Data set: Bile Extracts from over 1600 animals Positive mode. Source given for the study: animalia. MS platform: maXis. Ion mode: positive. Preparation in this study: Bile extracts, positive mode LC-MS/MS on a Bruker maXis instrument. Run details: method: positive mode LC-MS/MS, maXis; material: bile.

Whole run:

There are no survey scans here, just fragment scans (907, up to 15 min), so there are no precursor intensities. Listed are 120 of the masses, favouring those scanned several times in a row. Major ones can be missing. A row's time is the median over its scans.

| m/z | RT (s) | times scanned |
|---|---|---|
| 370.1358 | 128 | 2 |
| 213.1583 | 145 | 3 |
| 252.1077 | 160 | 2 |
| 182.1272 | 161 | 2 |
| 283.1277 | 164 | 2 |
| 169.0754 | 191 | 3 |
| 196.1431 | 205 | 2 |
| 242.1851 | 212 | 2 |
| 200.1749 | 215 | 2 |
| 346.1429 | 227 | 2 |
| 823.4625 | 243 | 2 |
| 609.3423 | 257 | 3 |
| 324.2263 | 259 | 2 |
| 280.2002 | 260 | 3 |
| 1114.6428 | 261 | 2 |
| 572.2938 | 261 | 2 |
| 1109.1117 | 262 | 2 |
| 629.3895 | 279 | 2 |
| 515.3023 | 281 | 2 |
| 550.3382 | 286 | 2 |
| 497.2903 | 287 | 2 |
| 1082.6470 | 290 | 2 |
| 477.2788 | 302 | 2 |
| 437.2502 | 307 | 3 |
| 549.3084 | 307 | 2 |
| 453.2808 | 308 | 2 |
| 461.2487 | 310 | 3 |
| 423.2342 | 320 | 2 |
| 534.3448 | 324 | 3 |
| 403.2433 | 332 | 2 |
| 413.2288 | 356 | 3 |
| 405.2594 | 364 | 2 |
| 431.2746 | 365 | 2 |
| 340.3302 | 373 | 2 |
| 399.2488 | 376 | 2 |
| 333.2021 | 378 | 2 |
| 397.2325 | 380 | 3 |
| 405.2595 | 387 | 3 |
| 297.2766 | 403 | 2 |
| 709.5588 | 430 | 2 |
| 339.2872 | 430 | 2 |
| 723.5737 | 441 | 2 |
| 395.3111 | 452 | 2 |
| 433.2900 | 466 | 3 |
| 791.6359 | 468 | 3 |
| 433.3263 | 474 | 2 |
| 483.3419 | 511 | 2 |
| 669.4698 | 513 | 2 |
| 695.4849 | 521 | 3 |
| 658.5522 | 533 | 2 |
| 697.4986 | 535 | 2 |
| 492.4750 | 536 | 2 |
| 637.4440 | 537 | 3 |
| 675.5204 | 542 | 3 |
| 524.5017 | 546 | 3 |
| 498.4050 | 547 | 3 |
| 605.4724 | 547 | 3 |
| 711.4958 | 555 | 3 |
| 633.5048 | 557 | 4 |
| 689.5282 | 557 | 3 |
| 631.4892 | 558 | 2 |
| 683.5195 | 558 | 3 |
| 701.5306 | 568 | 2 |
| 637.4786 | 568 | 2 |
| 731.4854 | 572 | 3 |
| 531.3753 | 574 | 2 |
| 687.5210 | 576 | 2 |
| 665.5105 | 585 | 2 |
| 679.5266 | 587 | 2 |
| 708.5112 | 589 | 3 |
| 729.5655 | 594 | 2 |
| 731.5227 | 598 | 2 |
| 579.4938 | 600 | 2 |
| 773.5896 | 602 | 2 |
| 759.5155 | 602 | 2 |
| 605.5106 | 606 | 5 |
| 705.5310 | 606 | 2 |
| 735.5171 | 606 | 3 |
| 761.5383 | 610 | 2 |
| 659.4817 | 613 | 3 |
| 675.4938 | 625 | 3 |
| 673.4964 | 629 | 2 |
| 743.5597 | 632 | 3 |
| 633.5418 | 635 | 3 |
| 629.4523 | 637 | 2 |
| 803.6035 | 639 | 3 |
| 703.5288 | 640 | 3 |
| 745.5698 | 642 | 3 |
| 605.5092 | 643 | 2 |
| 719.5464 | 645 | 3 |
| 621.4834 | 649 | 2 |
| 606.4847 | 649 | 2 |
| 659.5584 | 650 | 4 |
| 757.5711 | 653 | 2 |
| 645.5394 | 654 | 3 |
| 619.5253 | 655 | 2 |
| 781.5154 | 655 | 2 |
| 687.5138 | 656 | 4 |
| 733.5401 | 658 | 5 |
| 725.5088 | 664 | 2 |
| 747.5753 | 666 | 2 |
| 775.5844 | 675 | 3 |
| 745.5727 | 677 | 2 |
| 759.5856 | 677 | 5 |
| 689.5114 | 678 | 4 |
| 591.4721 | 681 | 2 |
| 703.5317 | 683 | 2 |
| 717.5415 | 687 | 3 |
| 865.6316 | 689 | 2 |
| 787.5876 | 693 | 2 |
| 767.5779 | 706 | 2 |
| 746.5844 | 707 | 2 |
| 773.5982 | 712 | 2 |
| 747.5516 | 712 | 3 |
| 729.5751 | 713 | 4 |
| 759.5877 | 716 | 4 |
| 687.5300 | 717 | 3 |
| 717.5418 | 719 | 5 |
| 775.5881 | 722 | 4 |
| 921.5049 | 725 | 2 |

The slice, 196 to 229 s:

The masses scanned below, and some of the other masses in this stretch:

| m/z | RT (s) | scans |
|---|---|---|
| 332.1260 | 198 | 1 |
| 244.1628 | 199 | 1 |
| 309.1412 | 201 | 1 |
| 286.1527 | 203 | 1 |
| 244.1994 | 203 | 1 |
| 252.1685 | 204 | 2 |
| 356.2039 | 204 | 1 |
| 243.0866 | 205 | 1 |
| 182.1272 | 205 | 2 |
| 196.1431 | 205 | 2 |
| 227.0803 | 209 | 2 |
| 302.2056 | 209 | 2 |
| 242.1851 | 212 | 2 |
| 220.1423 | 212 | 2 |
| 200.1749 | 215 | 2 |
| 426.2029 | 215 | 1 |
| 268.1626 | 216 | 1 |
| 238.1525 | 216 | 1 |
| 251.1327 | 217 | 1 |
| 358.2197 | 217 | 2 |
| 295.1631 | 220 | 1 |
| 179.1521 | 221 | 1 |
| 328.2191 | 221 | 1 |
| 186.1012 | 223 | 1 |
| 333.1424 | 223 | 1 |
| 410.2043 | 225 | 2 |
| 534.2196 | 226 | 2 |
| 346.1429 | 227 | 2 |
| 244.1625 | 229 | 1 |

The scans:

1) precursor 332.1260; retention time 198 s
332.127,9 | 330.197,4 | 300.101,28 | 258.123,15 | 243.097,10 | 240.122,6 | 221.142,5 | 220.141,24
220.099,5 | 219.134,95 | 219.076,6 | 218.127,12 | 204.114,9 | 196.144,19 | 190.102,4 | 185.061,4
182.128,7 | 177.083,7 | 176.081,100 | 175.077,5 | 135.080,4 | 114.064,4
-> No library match. Tentative formulas, best first: C13H22N3O5S+ 0.11. Precursor loses CH4O to 300.101.

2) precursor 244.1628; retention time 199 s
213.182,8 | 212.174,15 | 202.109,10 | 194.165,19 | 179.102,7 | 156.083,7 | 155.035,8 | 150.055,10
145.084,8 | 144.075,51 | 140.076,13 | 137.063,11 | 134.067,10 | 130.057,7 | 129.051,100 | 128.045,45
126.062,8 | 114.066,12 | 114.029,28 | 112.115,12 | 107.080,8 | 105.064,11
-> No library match. No formula scored well. Low-mass fragments fit 144.075 C5H10N3O2+, 107.080 C3H11N2O2+.

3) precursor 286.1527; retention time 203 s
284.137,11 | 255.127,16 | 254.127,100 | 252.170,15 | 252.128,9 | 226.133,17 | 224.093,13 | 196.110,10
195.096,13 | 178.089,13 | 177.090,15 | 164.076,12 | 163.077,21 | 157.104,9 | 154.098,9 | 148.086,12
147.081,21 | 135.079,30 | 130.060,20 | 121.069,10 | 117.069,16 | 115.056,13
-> Ion formula probably C16H20N3O2+. A better scan would help confirm this.

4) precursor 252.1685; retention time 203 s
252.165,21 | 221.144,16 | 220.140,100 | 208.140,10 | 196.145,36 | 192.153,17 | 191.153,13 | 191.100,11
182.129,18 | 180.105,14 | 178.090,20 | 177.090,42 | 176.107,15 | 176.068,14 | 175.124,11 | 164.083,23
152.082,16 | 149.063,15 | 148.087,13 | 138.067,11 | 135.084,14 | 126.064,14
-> The ion is C13H22N3O2+. A better scan would help confirm this.

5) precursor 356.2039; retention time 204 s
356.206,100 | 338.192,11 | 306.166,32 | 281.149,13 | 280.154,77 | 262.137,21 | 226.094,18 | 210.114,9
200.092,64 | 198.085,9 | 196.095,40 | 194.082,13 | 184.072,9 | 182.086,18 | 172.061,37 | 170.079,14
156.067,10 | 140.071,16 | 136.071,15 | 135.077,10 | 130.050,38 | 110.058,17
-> Ion formula probably C14H26N7O4+. Another ion of the same compound would help confirm this.

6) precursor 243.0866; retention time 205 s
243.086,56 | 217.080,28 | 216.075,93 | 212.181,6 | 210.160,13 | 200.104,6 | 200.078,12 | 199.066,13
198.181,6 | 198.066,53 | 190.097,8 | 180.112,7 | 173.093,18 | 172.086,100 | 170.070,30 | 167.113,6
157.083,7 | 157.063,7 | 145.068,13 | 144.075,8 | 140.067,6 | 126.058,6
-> Assigned product ions: 216.075 C11H10N3O2+, 198.066 C11H8N3O+, 172.086 C10H10N3+, 170.070 C10H8N3+. Likely lumichrome, Cc1cc2nc3[nH]c(=O)[nH]c(=O)c3nc2cc1C (C12H10N4O2, [M+H]+). Class: Pteridines and derivatives.
Possible structures for C12H10N4O2 [M+H]+ (probability): lumichrome, Cc1cc2nc3[nH]c(=O)[nH]c(=O)c3nc2cc1C 87%; something else 13%

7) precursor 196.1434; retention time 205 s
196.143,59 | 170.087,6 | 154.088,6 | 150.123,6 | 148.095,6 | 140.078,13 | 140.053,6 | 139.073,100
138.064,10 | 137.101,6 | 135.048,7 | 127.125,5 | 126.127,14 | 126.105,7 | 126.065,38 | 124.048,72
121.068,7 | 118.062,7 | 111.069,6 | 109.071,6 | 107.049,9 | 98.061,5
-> Ion C10H18N3O+, likely [M+H]+ of C10H17N3O; structure open. A better scan would help confirm this.

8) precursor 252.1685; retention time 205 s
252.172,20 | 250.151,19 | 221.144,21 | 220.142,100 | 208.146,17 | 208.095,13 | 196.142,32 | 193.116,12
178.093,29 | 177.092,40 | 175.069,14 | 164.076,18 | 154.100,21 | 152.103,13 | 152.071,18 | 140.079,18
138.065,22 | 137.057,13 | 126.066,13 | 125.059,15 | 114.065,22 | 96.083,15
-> Ion formula probably C13H22N3O2+. A better scan would help confirm this.

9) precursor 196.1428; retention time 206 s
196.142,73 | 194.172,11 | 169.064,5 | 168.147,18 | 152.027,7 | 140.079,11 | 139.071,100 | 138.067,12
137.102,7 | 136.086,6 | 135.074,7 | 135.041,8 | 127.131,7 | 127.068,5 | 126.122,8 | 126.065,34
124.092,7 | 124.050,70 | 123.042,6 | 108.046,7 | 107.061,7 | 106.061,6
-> The ion is C10H18N3O+. A better scan would help confirm this.

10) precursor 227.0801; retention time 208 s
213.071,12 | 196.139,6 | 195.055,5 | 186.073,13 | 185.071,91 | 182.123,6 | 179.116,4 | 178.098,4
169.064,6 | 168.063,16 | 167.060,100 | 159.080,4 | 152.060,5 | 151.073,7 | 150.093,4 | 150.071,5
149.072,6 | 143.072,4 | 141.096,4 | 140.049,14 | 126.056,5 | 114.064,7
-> Assigned product ions: 185.071 C11H9N2O+, 167.060 C11H7N2+. Likely methyl 9H-pyrido[3,4-b]indole-3-carboxylate, COC(=O)c1cc2c(cn1)[nH]c1ccccc12 (C13H10N2O2, [M+H]+).
Possible structures for C13H10N2O2 [M+H]+ (probability): methyl 9H-pyrido[3,4-b]indole-3-carboxylate, COC(=O)c1cc2c(cn1)[nH]c1ccccc12 70%; COC(=O)c1nccc2c1[nH]c1ccccc12 8%; something else 22%

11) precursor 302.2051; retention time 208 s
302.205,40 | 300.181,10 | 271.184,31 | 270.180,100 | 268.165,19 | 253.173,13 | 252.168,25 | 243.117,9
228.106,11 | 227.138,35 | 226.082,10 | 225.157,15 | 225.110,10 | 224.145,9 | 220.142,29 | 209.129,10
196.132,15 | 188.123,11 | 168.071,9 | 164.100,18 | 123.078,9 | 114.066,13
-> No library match. No formula scored well. Precursor loses CH4O to 270.180.

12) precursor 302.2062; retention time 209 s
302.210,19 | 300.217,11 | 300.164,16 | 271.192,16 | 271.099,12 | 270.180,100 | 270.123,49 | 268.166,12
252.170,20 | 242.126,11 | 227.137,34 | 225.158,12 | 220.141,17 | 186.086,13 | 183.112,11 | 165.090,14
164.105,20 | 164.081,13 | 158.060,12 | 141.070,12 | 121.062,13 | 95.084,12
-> Ion formula probably C14H28N3O4+. Another ion of the same compound would help confirm this.

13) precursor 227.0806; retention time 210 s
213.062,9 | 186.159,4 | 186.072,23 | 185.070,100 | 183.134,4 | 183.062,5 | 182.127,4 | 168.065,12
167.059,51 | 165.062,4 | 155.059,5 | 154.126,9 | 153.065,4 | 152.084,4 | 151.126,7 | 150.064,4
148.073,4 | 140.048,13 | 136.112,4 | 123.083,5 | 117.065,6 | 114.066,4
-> Ion C13H11N2O2+, likely [M+H]+ of C13H10N2O2; structure open. A better scan would help confirm this.
Possible structures for C13H10N2O2 [M+H]+ (probability): methyl 9H-pyrido[3,4-b]indole-3-carboxylate, COC(=O)c1cc2c(cn1)[nH]c1ccccc12 41%; COC(=O)c1nccc2c1[nH]c1ccccc12 16%; something else 43%

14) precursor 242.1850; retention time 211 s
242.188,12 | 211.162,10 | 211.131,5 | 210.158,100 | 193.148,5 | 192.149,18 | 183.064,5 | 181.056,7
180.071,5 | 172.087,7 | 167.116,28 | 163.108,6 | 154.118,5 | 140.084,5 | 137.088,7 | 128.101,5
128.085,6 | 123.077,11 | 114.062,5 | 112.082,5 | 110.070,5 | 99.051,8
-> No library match. Tentative formulas, best first: C12H24N3O2+ 0.12. Precursor loses CH4O to 210.158.

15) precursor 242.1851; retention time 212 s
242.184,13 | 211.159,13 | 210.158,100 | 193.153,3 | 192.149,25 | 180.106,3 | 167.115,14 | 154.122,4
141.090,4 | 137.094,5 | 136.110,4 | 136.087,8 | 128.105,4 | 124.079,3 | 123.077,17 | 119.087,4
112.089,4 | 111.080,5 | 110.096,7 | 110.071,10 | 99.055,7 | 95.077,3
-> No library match. Tentative formulas, best first: C12H24N3O2+ 0.10. Precursor loses CH4O to 210.158. Low-mass fragments fit 110.096 C7H12N+.

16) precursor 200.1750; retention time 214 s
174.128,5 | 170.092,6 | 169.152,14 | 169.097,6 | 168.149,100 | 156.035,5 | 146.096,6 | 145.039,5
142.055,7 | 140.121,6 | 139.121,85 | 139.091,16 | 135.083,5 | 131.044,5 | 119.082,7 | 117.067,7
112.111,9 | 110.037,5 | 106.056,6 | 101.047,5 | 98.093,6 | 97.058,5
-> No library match. No formula scored well. Precursor loses CH4O to 168.149. Low-mass fragments fit 112.111 C7H14N+.

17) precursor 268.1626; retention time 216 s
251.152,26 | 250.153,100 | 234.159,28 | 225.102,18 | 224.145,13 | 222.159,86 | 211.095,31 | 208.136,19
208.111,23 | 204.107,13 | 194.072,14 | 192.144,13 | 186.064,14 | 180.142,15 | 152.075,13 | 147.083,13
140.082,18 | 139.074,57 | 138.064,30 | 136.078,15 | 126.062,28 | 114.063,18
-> Ion formula probably C13H22N3O3+. A better scan would help confirm this.

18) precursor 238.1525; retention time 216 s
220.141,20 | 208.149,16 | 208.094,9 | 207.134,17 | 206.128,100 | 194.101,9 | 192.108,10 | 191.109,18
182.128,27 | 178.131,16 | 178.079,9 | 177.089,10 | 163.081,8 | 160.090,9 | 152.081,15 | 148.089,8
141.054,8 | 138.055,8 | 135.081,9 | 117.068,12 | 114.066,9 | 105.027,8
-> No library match. Tentative formulas, best first: C12H20N3O2+ 0.11. Precursor loses H2O to 220.141, CH4O to 206.128, C2H4O2 to 178.131.

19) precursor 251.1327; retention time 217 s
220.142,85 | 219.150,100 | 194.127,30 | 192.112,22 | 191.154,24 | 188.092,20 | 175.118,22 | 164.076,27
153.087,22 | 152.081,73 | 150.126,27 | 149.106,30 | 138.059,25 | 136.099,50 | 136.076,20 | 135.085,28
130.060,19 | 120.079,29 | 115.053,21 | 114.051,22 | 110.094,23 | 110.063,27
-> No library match. No formula scored well.

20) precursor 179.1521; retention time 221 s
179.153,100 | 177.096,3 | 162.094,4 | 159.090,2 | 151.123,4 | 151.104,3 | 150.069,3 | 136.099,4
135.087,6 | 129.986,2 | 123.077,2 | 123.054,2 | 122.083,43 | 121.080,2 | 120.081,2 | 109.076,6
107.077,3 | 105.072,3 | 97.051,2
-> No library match. Tentative formulas, best first: C11H19N2+ 0.14.

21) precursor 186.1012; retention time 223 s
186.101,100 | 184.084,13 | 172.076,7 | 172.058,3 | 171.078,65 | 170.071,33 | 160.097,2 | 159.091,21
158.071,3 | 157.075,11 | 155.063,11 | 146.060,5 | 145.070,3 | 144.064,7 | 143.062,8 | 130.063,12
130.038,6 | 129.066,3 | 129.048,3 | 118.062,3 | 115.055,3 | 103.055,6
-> Ion C11H12N3+, likely [M+H]+ of C11H11N3; structure open.
Possible structures for C11H11N3 [M+H]+ (probability): N-methyl-5-phenylpyrimidin-2-amine, CNc1ncc(-c2ccccc2)cn1 38%; something else 62%

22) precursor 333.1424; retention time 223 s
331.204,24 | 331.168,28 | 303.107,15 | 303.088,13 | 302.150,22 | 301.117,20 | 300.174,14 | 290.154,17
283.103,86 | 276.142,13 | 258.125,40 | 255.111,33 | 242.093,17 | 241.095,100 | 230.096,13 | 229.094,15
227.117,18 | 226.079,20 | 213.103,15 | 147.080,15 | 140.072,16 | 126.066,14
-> Ion C17H21N2O5+, likely [M+H]+ of C17H20N2O5; structure open. A better scan would help confirm this.

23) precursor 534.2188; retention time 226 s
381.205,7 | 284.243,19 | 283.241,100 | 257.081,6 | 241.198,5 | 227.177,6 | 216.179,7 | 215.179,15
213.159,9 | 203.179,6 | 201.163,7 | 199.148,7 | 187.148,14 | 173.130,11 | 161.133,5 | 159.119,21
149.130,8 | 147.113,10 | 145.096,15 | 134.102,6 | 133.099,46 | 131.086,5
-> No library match. No formula scored well. Low-mass fragments fit 161.133 C12H17+, 131.086 C10H11+.

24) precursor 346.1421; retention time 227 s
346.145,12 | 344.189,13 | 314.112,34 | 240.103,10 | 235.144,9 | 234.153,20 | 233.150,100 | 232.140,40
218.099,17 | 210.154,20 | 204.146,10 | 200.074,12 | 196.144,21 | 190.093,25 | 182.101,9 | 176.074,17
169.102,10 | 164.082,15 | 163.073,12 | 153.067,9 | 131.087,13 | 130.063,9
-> Ion formula probably C20H21NNaO3+. Another ion of the same compound would help confirm this. Some main peaks are unassigned, so the spectrum may be mixed.

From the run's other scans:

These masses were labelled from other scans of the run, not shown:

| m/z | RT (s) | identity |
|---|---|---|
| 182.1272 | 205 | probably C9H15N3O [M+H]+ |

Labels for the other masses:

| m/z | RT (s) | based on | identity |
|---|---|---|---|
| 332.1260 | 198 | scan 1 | unknown |
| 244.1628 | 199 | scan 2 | unknown |
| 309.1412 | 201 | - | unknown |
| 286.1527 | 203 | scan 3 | tentatively C16H20N3O2+ |
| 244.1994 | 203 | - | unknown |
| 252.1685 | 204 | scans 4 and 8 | probably C13H22N3O2+ |
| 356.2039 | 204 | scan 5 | tentatively C14H26N7O4+ |
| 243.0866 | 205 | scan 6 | likely lumichrome, C12H10N4O2 [M+H]+ |
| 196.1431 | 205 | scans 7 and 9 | probably C10H17N3O [M+H]+ |
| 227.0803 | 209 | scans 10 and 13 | likely methyl 9H-pyrido[3,4-b]indole-3-carboxylate, C13H10N2O2 [M+H]+ |
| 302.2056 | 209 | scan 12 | tentatively C14H28N3O4+ |
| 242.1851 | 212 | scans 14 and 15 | unknown |
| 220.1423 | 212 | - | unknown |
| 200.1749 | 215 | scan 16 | unknown |
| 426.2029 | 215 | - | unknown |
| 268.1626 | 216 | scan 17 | tentatively C13H22N3O3+ |
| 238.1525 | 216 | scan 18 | unknown |
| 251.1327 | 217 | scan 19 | unknown |
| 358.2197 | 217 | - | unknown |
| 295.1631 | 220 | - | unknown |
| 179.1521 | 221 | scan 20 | unknown |
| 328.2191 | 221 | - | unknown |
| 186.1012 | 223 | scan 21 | probably C11H11N3 [M+H]+ |
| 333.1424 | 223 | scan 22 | probably C17H20N2O5 [M+H]+ |
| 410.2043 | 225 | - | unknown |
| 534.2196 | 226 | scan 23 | unknown |
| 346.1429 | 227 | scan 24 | tentatively C20H21NNaO3+ (the spectrum may be mixed) |
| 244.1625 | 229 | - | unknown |